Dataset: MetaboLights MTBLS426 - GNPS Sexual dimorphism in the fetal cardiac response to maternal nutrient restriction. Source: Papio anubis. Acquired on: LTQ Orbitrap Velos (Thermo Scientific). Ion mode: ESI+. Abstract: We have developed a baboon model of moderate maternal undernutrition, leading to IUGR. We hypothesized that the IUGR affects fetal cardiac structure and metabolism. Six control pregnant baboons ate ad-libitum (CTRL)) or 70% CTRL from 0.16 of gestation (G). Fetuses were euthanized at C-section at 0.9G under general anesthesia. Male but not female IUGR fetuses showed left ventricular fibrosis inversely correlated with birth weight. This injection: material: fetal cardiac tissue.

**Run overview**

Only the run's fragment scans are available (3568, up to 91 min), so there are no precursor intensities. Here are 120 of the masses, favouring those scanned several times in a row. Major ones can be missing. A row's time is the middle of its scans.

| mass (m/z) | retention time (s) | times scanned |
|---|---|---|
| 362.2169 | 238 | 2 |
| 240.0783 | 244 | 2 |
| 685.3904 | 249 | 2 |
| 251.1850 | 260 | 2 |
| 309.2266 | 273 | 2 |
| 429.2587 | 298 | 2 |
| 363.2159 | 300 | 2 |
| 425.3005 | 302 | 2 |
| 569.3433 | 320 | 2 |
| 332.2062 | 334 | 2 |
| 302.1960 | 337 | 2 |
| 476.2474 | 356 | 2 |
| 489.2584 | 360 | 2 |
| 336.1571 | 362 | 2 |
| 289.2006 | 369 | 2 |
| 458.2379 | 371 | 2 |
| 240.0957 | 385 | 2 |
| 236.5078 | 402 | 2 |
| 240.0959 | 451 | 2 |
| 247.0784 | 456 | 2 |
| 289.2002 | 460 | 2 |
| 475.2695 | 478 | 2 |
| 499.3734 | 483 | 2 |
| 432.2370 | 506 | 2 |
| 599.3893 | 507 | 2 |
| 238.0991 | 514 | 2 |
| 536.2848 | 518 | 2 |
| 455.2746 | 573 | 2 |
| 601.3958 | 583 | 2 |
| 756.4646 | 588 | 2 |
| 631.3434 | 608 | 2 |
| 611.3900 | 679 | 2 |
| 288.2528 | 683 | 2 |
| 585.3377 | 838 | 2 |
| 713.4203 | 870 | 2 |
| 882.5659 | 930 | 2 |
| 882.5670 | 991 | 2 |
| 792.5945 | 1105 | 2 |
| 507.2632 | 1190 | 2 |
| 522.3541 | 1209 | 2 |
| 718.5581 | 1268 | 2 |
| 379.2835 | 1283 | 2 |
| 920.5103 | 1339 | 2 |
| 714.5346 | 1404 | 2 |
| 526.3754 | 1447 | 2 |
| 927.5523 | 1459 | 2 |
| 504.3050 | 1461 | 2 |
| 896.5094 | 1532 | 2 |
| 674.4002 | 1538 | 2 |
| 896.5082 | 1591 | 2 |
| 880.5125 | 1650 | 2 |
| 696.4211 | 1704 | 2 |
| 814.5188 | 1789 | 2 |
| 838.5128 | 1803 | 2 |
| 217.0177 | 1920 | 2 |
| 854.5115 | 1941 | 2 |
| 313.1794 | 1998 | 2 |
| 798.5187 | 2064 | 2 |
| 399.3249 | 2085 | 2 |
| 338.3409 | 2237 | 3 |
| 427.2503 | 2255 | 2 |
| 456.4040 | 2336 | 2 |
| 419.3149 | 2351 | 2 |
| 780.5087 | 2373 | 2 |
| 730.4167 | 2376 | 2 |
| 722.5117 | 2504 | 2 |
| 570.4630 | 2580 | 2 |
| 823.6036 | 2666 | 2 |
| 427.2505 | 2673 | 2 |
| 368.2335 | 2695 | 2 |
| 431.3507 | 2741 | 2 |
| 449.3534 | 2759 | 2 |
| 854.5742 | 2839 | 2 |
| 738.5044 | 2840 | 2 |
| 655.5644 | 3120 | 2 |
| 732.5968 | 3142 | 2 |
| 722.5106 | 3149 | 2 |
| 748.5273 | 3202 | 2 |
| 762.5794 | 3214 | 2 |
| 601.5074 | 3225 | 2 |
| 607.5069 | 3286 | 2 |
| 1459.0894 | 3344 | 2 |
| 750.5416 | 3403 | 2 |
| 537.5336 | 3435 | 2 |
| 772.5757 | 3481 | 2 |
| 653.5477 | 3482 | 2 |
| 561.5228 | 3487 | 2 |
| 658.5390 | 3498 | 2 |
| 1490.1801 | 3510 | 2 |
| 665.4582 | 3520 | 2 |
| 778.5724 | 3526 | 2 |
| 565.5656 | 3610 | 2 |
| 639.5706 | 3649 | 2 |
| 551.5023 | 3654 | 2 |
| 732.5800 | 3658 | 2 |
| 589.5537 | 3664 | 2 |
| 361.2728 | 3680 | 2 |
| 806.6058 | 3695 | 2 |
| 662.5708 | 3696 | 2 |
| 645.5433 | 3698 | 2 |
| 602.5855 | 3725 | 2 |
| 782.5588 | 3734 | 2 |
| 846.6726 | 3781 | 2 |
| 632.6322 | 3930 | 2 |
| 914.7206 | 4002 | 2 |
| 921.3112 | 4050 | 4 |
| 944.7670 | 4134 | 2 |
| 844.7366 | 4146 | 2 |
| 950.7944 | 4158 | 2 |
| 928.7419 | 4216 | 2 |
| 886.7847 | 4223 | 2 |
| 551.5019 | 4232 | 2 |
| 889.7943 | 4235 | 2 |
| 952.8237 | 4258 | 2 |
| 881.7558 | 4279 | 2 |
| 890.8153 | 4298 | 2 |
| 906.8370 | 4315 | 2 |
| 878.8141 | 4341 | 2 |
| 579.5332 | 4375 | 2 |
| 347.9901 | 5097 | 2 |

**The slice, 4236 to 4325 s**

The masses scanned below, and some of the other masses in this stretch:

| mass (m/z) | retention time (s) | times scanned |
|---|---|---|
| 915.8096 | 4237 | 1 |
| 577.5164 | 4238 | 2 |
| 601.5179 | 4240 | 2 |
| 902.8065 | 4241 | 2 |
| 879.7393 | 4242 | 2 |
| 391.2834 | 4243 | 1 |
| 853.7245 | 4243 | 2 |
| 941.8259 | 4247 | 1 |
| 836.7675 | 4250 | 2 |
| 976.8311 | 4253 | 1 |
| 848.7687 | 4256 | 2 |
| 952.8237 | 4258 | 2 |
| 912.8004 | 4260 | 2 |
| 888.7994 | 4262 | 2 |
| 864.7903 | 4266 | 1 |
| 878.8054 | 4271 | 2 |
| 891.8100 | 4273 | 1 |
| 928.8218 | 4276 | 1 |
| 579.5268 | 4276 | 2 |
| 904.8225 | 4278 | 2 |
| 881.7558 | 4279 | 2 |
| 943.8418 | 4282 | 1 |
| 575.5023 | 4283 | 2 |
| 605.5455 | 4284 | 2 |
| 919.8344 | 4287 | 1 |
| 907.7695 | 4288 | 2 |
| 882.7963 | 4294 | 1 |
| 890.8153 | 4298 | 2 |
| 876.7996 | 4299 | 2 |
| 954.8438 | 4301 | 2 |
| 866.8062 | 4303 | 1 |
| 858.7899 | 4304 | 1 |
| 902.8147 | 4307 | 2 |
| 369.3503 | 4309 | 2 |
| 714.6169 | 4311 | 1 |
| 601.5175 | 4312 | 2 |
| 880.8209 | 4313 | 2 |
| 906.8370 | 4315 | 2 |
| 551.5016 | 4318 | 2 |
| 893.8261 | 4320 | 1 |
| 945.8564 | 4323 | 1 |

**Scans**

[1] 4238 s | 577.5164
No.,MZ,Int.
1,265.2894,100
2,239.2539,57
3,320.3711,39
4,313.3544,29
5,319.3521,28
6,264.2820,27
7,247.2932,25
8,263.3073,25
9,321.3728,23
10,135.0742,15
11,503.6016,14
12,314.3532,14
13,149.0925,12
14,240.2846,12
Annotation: The ion is C37H69O4+. A better scan would help confirm this.

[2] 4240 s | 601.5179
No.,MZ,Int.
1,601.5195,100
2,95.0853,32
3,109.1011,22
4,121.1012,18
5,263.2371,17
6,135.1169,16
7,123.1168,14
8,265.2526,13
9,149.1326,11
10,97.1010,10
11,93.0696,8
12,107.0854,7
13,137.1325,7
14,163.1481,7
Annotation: Ion formula probably C39H69O4+. Estimated probability 0.85.

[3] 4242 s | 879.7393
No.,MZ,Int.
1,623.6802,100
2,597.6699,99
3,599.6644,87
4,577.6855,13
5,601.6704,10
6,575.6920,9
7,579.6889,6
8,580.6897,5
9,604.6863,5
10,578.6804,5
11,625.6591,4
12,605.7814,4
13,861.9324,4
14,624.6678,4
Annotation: The ion is C55H100NaO6+. A better scan would help confirm this.

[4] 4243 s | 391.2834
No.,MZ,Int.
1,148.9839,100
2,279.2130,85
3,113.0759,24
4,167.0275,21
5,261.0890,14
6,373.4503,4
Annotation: Ion formula probably C24H39O4+. A better scan would help confirm this. Much of the strong signal is not assigned to this ion.

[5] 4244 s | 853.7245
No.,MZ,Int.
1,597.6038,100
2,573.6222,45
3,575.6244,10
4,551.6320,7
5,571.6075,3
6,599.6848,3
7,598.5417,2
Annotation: Ion formula probably C53H98NaO6+. A better scan would help confirm this.

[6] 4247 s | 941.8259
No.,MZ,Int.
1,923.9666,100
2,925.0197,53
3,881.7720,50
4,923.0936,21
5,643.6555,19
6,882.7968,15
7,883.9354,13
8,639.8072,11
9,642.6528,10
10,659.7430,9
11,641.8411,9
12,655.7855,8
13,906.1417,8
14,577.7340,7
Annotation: Ion formula probably C59H109N2O6+. Another ion of the same compound would help confirm this.

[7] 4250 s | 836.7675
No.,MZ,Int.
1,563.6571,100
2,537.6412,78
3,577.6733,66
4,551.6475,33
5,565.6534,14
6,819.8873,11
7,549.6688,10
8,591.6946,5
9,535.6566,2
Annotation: The ion is C52H102NO6+. A better scan would help confirm this.

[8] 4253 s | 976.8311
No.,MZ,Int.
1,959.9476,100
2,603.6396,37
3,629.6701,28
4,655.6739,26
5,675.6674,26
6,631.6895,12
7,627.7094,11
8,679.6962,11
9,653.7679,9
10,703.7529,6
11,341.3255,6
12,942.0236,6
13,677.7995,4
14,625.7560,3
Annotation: Ion formula probably C63H110NO6+.

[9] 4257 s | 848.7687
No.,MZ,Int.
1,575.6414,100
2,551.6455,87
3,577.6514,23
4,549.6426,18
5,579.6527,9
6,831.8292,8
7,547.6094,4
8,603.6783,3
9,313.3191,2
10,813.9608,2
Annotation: Ion formula probably C53H102NO6+. A better scan would help confirm this.

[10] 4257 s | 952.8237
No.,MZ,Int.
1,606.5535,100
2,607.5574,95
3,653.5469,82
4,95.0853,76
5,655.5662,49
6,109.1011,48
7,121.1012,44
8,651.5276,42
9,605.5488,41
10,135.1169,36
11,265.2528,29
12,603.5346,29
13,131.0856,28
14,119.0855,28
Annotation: By mass alone: 135.1169 C10H15+, 131.0856 C10H11+, 121.1012 C9H13+, 109.1011 C8H13+, 95.0853 C7H11+. No formula scored well. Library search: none.

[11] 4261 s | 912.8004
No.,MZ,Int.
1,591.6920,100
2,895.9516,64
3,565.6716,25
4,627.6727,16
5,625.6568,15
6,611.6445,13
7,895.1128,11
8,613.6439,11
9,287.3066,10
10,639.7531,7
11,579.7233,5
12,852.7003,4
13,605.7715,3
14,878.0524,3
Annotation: Ion formula probably C58H106NO6+.

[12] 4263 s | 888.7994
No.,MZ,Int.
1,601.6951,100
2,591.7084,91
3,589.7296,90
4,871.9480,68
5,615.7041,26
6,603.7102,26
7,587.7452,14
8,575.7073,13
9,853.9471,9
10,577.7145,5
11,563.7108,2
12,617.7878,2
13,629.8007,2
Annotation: The ion is C56H106NO6+. A better scan would help confirm this.

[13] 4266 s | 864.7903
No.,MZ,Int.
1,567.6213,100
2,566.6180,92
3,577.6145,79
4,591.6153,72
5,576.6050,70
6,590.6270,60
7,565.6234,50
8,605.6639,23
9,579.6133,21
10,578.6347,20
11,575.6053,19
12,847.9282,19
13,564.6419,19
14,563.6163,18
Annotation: Ion formula probably C54H104NO6+. What was isolated is the M+2 isotope of that ion.

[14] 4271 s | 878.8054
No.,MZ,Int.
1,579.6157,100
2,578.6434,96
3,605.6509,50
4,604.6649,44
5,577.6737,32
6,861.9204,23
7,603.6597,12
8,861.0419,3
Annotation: Ion formula probably C55H106NO6+. What was isolated is the M+2 isotope of that ion.

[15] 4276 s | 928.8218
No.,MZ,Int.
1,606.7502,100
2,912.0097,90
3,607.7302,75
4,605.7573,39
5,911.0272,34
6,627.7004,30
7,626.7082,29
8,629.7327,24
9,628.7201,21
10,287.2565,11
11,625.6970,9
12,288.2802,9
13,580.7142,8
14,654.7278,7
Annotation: Ion formula probably C59H108NO6+. What was isolated is the M+2 isotope of that ion.

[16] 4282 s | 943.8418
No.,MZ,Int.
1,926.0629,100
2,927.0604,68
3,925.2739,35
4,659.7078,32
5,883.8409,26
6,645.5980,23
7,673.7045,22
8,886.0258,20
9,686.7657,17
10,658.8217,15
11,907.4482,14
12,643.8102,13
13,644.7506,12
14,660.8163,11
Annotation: Ion formula probably C59H111N2O6+. Another ion of the same compound would help confirm this.

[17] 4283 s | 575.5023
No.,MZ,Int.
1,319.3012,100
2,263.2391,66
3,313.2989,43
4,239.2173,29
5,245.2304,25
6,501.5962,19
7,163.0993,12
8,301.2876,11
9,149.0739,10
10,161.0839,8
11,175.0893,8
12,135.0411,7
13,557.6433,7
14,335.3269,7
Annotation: Ion formula probably C37H67O4+.

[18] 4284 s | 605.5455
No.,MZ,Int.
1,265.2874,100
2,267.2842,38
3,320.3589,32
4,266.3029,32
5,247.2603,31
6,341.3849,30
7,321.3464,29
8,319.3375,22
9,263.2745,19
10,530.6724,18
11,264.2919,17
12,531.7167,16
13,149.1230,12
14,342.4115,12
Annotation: The ion is C39H73O4+. A better scan would help confirm this.

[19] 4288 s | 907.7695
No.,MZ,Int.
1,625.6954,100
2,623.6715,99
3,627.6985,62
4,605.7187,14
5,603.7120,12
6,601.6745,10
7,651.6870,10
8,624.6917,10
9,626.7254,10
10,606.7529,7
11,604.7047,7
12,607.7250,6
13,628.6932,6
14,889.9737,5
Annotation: Ion formula probably C57H104NaO6+.

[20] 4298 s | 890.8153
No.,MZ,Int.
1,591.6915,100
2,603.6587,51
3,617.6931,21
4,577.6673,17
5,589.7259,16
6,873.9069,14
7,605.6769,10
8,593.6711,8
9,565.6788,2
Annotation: Ion formula probably C56H108NO6+.

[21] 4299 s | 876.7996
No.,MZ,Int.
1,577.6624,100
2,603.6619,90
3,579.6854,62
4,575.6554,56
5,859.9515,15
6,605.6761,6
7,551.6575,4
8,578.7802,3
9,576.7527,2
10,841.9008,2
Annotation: Ion formula probably C55H106NO6+. A better scan would help confirm this.

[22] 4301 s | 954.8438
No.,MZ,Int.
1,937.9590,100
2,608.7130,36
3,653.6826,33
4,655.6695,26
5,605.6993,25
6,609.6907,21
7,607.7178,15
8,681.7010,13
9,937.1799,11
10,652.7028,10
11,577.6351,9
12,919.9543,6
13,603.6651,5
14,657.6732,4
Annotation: Ion formula probably C61H112NO6+.

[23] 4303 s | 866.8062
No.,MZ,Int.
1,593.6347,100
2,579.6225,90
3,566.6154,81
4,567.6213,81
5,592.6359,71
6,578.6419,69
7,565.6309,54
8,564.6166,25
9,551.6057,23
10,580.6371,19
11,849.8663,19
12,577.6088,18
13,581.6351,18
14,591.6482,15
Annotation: Ion formula probably C54H106NO6+. What was isolated is the M+2 isotope of that ion.

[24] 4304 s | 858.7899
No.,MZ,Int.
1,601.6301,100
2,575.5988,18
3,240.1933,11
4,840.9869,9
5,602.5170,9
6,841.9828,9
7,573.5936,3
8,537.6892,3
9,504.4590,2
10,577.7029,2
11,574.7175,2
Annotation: Ion formula probably C55H104NO5+. Estimated probability 0.74.

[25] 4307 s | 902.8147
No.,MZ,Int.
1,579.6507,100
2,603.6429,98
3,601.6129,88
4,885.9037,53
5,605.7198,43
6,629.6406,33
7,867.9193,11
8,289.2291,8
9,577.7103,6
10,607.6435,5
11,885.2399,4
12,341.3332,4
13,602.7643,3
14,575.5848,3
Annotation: Ion formula probably C57H108NO6+.

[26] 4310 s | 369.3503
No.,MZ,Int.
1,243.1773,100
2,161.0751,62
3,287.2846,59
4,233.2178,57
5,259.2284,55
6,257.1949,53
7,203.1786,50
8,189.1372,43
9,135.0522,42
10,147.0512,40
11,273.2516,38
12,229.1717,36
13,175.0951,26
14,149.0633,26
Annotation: The ion is C27H45+. A better scan would help confirm this. Much of the strong signal is not assigned to this ion.

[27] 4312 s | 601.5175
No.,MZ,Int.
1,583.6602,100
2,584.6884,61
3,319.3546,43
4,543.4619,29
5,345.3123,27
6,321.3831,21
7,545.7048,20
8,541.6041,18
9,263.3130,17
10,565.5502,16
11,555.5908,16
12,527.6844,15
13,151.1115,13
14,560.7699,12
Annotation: Ion formula probably C39H69O4+. A better scan would help confirm this. Much of the strong signal is not assigned to this ion.

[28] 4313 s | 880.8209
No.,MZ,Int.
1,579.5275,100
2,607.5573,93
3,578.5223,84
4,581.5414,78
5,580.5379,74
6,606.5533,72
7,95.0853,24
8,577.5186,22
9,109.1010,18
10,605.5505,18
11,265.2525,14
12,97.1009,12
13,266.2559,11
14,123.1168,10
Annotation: By mass alone: 123.1168 C9H15+, 109.1010 C8H13+, 97.1009 C7H13+, 95.0853 C7H11+. No formula scored well. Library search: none.

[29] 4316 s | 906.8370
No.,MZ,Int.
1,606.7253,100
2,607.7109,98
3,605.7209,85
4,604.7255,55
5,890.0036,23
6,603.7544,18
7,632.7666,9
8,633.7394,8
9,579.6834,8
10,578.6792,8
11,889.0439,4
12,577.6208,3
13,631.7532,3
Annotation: Ion formula probably C57H110NO6+. What was isolated is the M+2 isotope of that ion.

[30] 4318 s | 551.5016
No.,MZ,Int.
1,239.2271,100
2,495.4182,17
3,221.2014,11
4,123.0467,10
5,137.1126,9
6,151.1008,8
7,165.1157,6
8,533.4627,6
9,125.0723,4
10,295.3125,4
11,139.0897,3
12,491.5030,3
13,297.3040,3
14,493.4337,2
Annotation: The ion is C35H67O4+. A better scan would help confirm this.

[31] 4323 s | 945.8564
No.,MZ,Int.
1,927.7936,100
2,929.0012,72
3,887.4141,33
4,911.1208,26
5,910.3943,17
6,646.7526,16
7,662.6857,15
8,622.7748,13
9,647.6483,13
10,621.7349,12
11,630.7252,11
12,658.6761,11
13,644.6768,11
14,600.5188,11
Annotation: Ion formula probably C59H113N2O6+. Another ion of the same compound would help confirm this.

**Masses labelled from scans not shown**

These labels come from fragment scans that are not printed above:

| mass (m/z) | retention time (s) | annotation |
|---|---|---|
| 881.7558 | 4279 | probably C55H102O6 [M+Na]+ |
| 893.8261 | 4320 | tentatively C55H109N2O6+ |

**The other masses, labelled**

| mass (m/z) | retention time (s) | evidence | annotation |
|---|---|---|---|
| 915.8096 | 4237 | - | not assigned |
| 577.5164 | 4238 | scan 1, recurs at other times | probably C37H69O4+ (perhaps background, or a peak's tail) |
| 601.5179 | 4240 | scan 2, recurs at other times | tentatively C39H69O4+ (perhaps background, or a peak's tail) |
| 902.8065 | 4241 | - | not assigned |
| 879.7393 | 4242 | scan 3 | probably C55H100NaO6+ |
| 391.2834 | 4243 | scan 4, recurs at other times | tentatively C24H39O4+ (the spectrum may be mixed) (perhaps background, or a peak's tail) |
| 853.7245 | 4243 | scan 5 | tentatively C53H98NaO6+ |
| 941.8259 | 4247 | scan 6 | tentatively C59H109N2O6+ |
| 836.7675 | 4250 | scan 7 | probably C52H102NO6+ |
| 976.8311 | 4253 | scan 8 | tentatively C63H110NO6+ |
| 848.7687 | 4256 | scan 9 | tentatively C53H102NO6+ |
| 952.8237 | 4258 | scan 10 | not assigned |
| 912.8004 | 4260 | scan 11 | tentatively C58H106NO6+ |
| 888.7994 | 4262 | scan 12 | probably C56H106NO6+ |
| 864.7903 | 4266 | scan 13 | perhaps an isotope peak of C54H104NO6+ |
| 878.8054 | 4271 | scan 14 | perhaps an isotope peak of C55H106NO6+ |
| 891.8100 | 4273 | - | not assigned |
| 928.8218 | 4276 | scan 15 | perhaps an isotope peak of C59H108NO6+ |
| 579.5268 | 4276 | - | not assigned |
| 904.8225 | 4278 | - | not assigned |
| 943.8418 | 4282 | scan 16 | tentatively C59H111N2O6+ |
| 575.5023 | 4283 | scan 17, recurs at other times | tentatively C37H67O4+ (perhaps background, or a peak's tail) |
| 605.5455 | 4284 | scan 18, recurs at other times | probably C39H73O4+ (perhaps background, or a peak's tail) |
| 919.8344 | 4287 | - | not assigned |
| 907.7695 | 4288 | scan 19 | tentatively C57H104NaO6+ |
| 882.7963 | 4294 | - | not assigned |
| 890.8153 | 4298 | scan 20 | tentatively C56H108NO6+ |
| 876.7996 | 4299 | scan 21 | tentatively C55H106NO6+ |
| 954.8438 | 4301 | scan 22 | tentatively C61H112NO6+ |
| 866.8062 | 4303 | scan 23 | perhaps an isotope peak of C54H106NO6+ |
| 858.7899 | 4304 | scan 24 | tentatively C55H104NO5+ |
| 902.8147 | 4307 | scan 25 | tentatively C57H108NO6+ |
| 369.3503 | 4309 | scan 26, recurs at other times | probably C27H45+ (the spectrum may be mixed) (perhaps background, or a peak's tail) |
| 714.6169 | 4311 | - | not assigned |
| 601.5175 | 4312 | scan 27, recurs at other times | tentatively C39H69O4+ (the spectrum may be mixed) (perhaps background, or a peak's tail) |
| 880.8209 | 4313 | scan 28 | not assigned |
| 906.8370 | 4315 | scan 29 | perhaps an isotope peak of C57H110NO6+ |
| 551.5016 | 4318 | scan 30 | probably C35H67O4+ |
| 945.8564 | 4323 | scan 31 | tentatively C59H113N2O6+ |